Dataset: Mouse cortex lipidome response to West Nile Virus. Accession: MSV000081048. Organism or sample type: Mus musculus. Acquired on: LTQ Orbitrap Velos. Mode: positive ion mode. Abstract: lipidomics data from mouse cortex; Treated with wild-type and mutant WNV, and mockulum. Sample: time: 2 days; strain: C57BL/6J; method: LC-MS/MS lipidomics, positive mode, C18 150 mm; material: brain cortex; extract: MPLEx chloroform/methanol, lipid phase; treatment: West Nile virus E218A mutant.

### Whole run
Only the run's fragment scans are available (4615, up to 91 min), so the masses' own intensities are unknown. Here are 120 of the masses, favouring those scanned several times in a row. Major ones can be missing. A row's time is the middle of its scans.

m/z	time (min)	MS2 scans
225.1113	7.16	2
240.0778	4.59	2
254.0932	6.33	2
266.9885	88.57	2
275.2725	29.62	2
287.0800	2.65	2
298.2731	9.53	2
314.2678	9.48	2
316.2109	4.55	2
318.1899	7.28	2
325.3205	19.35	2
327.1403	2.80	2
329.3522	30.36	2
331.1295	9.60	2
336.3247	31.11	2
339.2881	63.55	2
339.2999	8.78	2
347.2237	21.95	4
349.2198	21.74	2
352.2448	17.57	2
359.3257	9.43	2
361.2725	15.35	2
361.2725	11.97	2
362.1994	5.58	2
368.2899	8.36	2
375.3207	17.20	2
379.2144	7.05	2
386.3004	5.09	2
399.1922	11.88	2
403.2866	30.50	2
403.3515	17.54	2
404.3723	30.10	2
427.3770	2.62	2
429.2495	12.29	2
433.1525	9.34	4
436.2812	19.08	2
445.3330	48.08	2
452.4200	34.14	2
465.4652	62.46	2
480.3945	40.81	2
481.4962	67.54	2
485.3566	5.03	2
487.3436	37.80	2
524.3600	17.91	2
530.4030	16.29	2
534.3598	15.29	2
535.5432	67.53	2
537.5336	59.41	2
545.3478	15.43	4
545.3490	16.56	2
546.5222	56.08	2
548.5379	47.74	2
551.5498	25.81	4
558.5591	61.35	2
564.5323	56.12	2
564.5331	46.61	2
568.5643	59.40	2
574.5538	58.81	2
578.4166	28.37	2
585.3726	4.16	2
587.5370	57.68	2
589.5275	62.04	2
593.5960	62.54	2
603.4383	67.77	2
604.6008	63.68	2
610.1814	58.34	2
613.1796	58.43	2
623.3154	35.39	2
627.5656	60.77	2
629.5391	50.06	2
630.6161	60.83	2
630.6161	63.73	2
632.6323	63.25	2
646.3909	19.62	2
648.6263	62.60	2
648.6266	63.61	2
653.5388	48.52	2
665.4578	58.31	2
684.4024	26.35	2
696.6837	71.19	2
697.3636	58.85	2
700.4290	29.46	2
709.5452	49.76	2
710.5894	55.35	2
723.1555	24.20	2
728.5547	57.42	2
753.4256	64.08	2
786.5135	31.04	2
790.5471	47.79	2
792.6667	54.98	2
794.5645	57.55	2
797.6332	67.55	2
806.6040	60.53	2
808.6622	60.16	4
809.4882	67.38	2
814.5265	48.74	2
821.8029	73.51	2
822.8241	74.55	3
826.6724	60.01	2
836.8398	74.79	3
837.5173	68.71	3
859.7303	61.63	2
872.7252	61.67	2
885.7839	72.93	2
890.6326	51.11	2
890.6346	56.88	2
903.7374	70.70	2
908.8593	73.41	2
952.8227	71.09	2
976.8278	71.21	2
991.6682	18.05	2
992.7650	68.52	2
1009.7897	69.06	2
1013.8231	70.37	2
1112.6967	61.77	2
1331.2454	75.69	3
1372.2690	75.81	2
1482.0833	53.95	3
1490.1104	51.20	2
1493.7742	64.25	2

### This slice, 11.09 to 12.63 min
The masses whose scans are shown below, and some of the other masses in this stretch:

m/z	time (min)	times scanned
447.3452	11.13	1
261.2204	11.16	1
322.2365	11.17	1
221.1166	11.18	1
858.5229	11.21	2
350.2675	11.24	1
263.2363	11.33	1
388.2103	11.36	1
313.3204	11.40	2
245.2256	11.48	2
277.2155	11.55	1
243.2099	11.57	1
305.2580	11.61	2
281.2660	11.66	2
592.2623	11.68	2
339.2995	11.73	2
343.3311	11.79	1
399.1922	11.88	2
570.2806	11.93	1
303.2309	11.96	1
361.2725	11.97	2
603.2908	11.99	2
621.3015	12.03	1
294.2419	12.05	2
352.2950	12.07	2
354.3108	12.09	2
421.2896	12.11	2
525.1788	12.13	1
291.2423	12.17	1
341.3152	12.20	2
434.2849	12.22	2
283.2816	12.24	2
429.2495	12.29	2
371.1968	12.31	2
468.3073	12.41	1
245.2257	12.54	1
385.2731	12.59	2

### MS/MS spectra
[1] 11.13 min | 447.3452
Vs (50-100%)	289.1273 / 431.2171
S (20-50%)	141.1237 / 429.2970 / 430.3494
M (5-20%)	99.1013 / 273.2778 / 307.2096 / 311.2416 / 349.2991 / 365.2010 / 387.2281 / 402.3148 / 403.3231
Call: Ion formula probably C28H47O4+. Some main peaks are unassigned, so the spectrum may be mixed.

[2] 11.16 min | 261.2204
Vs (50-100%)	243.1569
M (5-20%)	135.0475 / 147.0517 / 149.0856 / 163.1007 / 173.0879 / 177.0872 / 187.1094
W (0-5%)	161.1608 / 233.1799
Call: Ion formula probably C18H29O+. This scan alone may not settle the call. Some main peaks are unassigned, so the spectrum may be mixed.

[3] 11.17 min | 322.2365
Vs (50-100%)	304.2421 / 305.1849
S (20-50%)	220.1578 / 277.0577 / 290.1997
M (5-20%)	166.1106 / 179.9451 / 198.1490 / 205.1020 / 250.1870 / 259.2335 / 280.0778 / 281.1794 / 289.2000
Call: Ion formula probably C19H32NO3+. Some main peaks are unassigned, so the spectrum may be mixed.

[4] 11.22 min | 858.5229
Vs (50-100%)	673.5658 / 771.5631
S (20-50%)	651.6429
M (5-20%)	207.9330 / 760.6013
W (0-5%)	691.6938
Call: Ion formula probably C46H78NNaO10P+. This scan alone may not settle the call.

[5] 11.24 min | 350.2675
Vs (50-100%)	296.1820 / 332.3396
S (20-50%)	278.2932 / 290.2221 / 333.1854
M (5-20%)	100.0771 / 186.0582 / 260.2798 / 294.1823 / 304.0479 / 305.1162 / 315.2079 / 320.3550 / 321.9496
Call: Ion formula probably C21H36NO3+. Some main peaks are unassigned, so the spectrum may be mixed.

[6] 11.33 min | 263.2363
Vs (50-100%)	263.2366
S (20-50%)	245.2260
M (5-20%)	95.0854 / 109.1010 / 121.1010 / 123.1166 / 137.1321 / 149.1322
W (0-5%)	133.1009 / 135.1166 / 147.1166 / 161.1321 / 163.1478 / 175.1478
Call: Ion formula C18H31O+; adduct and structure open. Class: Fatty Acyls.
Annotated peaks:
  95.0854 = C7H11+
  109.1010 = C8H13+
  121.1010 = C9H13+
  123.1166 = C9H15+
  133.1009 = C10H13+
  135.1166 = C10H15+
  137.1321 = C10H17+
  147.1166 = C11H15+
  149.1322 = C11H17+
  161.1321 = C12H17+
  163.1478 = C12H19+
  175.1478 = C13H19+
  245.2260 = C18H29+
  263.2366 = C18H31O+ precursor

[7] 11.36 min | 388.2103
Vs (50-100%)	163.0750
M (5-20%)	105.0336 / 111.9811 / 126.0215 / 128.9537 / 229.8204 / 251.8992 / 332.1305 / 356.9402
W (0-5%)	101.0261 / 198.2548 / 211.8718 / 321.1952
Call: Ion formula probably C22H30NO5+. This scan alone may not settle the call.
Annotated peaks:
  105.0336 = C7H5O+
  163.0750 = C10H11O2+

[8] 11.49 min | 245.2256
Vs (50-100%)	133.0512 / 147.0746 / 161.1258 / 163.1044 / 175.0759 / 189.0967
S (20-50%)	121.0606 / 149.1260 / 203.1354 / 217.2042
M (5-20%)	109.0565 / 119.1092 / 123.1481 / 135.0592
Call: Ion formula C18H29+; adduct and structure open. This scan alone may not settle the call. Some main peaks are unassigned, so the spectrum may be mixed.

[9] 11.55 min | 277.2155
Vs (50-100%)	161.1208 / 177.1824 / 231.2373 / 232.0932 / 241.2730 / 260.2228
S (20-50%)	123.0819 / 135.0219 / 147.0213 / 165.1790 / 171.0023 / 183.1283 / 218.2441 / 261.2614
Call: Ion formula probably C18H29O2+. This scan alone may not settle the call. Some main peaks are unassigned, so the spectrum may be mixed.

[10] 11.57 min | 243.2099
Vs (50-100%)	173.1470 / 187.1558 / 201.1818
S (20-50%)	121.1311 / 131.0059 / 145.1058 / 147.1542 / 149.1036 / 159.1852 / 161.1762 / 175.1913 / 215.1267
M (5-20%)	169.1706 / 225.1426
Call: Unassigned.

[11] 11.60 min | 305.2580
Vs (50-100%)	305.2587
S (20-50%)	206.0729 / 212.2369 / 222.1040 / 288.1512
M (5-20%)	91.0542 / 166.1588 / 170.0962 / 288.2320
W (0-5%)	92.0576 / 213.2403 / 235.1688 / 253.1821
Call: Ion formula C19H33N2O+; adduct and structure open. This scan alone may not settle the call.

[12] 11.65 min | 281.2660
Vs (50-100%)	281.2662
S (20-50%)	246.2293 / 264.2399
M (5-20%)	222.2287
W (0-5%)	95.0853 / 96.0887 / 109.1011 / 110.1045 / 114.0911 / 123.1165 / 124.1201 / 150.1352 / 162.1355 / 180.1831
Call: Ion formula C18H34NO+; adduct and structure open. What was isolated is the M+1 isotope of that ion.

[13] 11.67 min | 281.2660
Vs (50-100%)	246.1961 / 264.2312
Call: Ion formula probably C18H34NO+. What was isolated is the M+1 isotope of that ion.

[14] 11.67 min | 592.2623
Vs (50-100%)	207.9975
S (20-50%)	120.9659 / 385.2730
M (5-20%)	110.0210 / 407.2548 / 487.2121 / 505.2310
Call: Probably LPS 22:6, C28H44NO9P, as [M+Na]+.
Annotated peaks:
  110.0210 = C3H5NNaO2+
  207.9975 = C3H8NNaO6P+
  385.2730 = C25H37O3+
  505.2310 = C25H39NaO7P+

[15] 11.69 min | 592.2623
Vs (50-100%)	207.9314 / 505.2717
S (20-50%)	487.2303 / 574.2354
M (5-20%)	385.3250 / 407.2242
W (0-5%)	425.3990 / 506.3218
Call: Ion formula C28H44NNaO9P+; adduct and structure open. This scan alone may not settle the call.

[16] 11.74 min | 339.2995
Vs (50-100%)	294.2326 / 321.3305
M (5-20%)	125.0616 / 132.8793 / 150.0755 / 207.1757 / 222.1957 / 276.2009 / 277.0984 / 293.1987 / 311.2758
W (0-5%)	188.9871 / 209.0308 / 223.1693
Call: Ion formula probably C20H39N2O2+. This scan alone may not settle the call.

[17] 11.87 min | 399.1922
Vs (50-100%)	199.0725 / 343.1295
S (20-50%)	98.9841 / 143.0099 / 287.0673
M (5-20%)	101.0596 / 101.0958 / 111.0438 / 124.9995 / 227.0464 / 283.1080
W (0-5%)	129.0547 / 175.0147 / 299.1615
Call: Candidate ion formulas, none certain: C20H32O6P+, score 0.34. Losses from the precursor: C4H8 to 343.1295. Low-mass fragments fit 111.0438 C6H7O2+, 101.0958 C6H13O+, 101.0596 C5H9O2+.

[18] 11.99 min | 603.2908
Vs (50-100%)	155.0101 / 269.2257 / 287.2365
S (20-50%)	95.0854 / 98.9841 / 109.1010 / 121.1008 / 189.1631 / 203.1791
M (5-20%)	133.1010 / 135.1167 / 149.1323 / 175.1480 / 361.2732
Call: Ion formula probably C29H48O11P+.
Annotated peaks:
  95.0854 = C7H11+
  98.9841 = H4O4P+
  109.1010 = C8H13+
  121.1008 = C9H13+
  133.1010 = C10H13+
  135.1167 = C10H15+
  149.1323 = C11H17+
  155.0101 = C3H8O5P+
  175.1480 = C13H19+
  189.1631 = C14H21+
  203.1791 = C15H23+
  269.2257 = C20H29+
  287.2365 = C20H31O+
  361.2732 = C23H37O3+

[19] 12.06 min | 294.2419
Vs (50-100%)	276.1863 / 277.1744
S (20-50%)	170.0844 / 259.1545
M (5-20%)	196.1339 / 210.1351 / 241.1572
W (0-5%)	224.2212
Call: Ion formula C18H32NO2+; adduct and structure open. This scan alone may not settle the call. Some main peaks are unassigned, so the spectrum may be mixed.

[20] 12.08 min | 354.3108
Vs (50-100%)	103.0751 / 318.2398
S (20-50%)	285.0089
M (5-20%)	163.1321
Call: Reads as siloxane background ion. This scan alone may not settle the call.

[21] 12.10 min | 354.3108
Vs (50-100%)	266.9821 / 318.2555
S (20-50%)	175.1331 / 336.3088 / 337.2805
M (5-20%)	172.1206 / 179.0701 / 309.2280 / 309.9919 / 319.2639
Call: Reads as siloxane background ion. This scan alone may not settle the call.

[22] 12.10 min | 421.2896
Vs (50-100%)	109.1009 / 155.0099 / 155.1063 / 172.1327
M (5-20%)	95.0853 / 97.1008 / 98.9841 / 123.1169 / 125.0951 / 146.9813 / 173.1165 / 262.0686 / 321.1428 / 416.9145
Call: Low-mass fragments fit 155.1063 C9H15O2+, 123.1169 C9H15+, 109.1009 C8H13+, 97.1008 C7H13+, 95.0853 C7H11+.

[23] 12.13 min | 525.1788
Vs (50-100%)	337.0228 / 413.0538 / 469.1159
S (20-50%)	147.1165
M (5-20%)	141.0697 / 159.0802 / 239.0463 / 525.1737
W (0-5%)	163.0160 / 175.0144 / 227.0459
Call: Ion formula probably C25H35O8P2+.
Candidates for C25H34O8P2 [M+H]+, with the chance of each:
  CC(C)(C)c1ccc(OP2(=O)OCC3(COP(=O)(Oc4ccccc4)OC3)CO2)c(C(C)(C)C)c1 (in silico) (0.13)
  something else (0.87)
Annotated peaks:
  141.0697 = C11H9+
  147.1165 = C11H15+
  159.0802 = C11H11O+
  163.0160 = C5H8O4P+
  175.0144 = C6H8O4P+
  227.0459 = C10H12O4P+
  239.0463 = C11H12O4P+
  337.0228 = C11H15O8P2+
  413.0538 = C17H19O8P2+
  469.1159 = C21H27O8P2+
  525.1737 = C25H35O8P2+ precursor

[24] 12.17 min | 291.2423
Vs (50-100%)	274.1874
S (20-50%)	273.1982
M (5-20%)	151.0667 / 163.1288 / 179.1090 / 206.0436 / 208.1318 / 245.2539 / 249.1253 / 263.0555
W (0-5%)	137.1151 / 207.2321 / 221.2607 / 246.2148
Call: Ion formula C18H31N2O+; adduct and structure open. This scan alone may not settle the call. Some main peaks are unassigned, so the spectrum may be mixed.

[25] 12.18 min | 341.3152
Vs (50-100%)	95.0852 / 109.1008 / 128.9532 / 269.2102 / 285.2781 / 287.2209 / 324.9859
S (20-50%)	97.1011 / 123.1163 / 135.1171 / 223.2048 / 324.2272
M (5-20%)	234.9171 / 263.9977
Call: Ion formula probably C20H41N2O2+. This scan alone may not settle the call.

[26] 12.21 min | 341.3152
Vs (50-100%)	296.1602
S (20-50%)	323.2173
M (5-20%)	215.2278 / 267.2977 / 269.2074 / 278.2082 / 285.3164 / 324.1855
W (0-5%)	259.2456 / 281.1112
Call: Ion formula probably C20H41N2O2+. This scan alone may not settle the call. Some main peaks are unassigned, so the spectrum may be mixed.

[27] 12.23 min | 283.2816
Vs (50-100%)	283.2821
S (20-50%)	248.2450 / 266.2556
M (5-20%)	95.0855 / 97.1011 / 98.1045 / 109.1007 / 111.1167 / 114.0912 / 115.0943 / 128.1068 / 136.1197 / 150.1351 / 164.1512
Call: Ion formula C18H36NO+; adduct and structure open. What was isolated is the M+1 isotope of that ion.

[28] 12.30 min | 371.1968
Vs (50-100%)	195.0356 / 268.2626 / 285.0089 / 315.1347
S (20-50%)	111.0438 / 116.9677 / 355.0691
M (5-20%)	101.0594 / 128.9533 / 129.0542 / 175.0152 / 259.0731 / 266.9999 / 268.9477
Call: Losses from the precursor: C4H8 to 315.1347. Low-mass fragments fit 111.0438 C6H7O2+, 101.0594 C5H9O2+.

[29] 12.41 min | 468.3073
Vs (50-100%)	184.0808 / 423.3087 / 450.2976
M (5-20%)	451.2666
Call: Precursor ion composition C22H47NO7P+; no structure assigned.
Annotated peaks:
  450.2976 = C22H45NO6P+

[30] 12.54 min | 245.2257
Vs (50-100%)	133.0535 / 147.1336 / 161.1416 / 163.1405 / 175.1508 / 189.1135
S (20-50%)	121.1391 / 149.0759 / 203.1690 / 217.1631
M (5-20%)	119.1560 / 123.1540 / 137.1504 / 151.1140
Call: Ion formula C18H29+; adduct and structure open. This scan alone may not settle the call. Some main peaks are unassigned, so the spectrum may be mixed.

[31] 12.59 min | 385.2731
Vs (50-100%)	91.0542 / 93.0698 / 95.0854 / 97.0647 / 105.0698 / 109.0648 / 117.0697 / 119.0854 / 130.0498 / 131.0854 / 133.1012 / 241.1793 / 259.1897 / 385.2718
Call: Low-mass fragments fit 133.1012 C10H13+, 131.0854 C10H11+, 130.0498 C5H8NO3+, 119.0854 C9H11+, 117.0697 C9H9+, 109.0648 C7H9O+, 105.0698 C8H9+, 97.0647 C6H9O+, 95.0854 C7H11+, 93.0698 C7H9+, 91.0542 C7H7+. Possible markers: 91.0542 (benzyl or tropylium).

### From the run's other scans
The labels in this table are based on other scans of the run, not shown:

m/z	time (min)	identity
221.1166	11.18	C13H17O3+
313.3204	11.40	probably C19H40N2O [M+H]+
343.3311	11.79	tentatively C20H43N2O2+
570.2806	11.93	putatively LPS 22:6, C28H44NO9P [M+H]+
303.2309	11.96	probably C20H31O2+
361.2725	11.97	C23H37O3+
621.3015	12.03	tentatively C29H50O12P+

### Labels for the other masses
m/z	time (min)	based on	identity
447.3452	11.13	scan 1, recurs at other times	tentatively C28H47O4+ (the spectrum may be mixed) (perhaps background, or a peak's tail)
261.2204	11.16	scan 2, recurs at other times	tentatively C18H29O+ (the spectrum may be mixed) (perhaps background, or a peak's tail)
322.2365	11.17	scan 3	tentatively C19H32NO3+ (the spectrum may be mixed)
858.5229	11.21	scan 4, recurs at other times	tentatively C46H78NNaO10P+ (perhaps background, or a peak's tail)
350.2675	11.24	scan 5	tentatively C21H36NO3+ (the spectrum may be mixed)
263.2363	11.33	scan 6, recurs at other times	C18H31O+ (perhaps background, or a peak's tail)
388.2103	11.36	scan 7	tentatively C22H30NO5+
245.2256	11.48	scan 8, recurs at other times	probably C18H29+ (the spectrum may be mixed) (perhaps background, or a peak's tail)
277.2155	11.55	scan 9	tentatively C18H29O2+ (the spectrum may be mixed)
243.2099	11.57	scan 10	unknown
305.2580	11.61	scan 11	probably C19H33N2O+
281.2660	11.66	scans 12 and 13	perhaps an isotope peak of C18H34NO+
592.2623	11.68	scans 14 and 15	likely LPS 22:6, C28H44NO9P [M+Na]+
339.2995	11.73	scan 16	tentatively C20H39N2O2+
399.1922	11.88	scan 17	unknown
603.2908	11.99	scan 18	tentatively C29H48O11P+
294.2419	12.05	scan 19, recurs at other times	probably C18H32NO2+ (the spectrum may be mixed) (perhaps background, or a peak's tail)
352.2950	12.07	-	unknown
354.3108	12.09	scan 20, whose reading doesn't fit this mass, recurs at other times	unknown (perhaps background, or a peak's tail)
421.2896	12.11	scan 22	unknown
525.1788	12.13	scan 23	tentatively C25H35O8P2+
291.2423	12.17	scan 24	probably C18H31N2O+ (the spectrum may be mixed)
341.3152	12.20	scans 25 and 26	tentatively C20H41N2O2+
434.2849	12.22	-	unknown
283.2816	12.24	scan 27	perhaps an isotope peak of C18H36NO+
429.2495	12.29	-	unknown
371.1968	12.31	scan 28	unknown
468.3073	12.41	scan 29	C22H47NO7P+
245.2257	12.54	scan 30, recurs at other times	probably C18H29+ (the spectrum may be mixed) (perhaps background, or a peak's tail)
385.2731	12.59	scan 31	unknown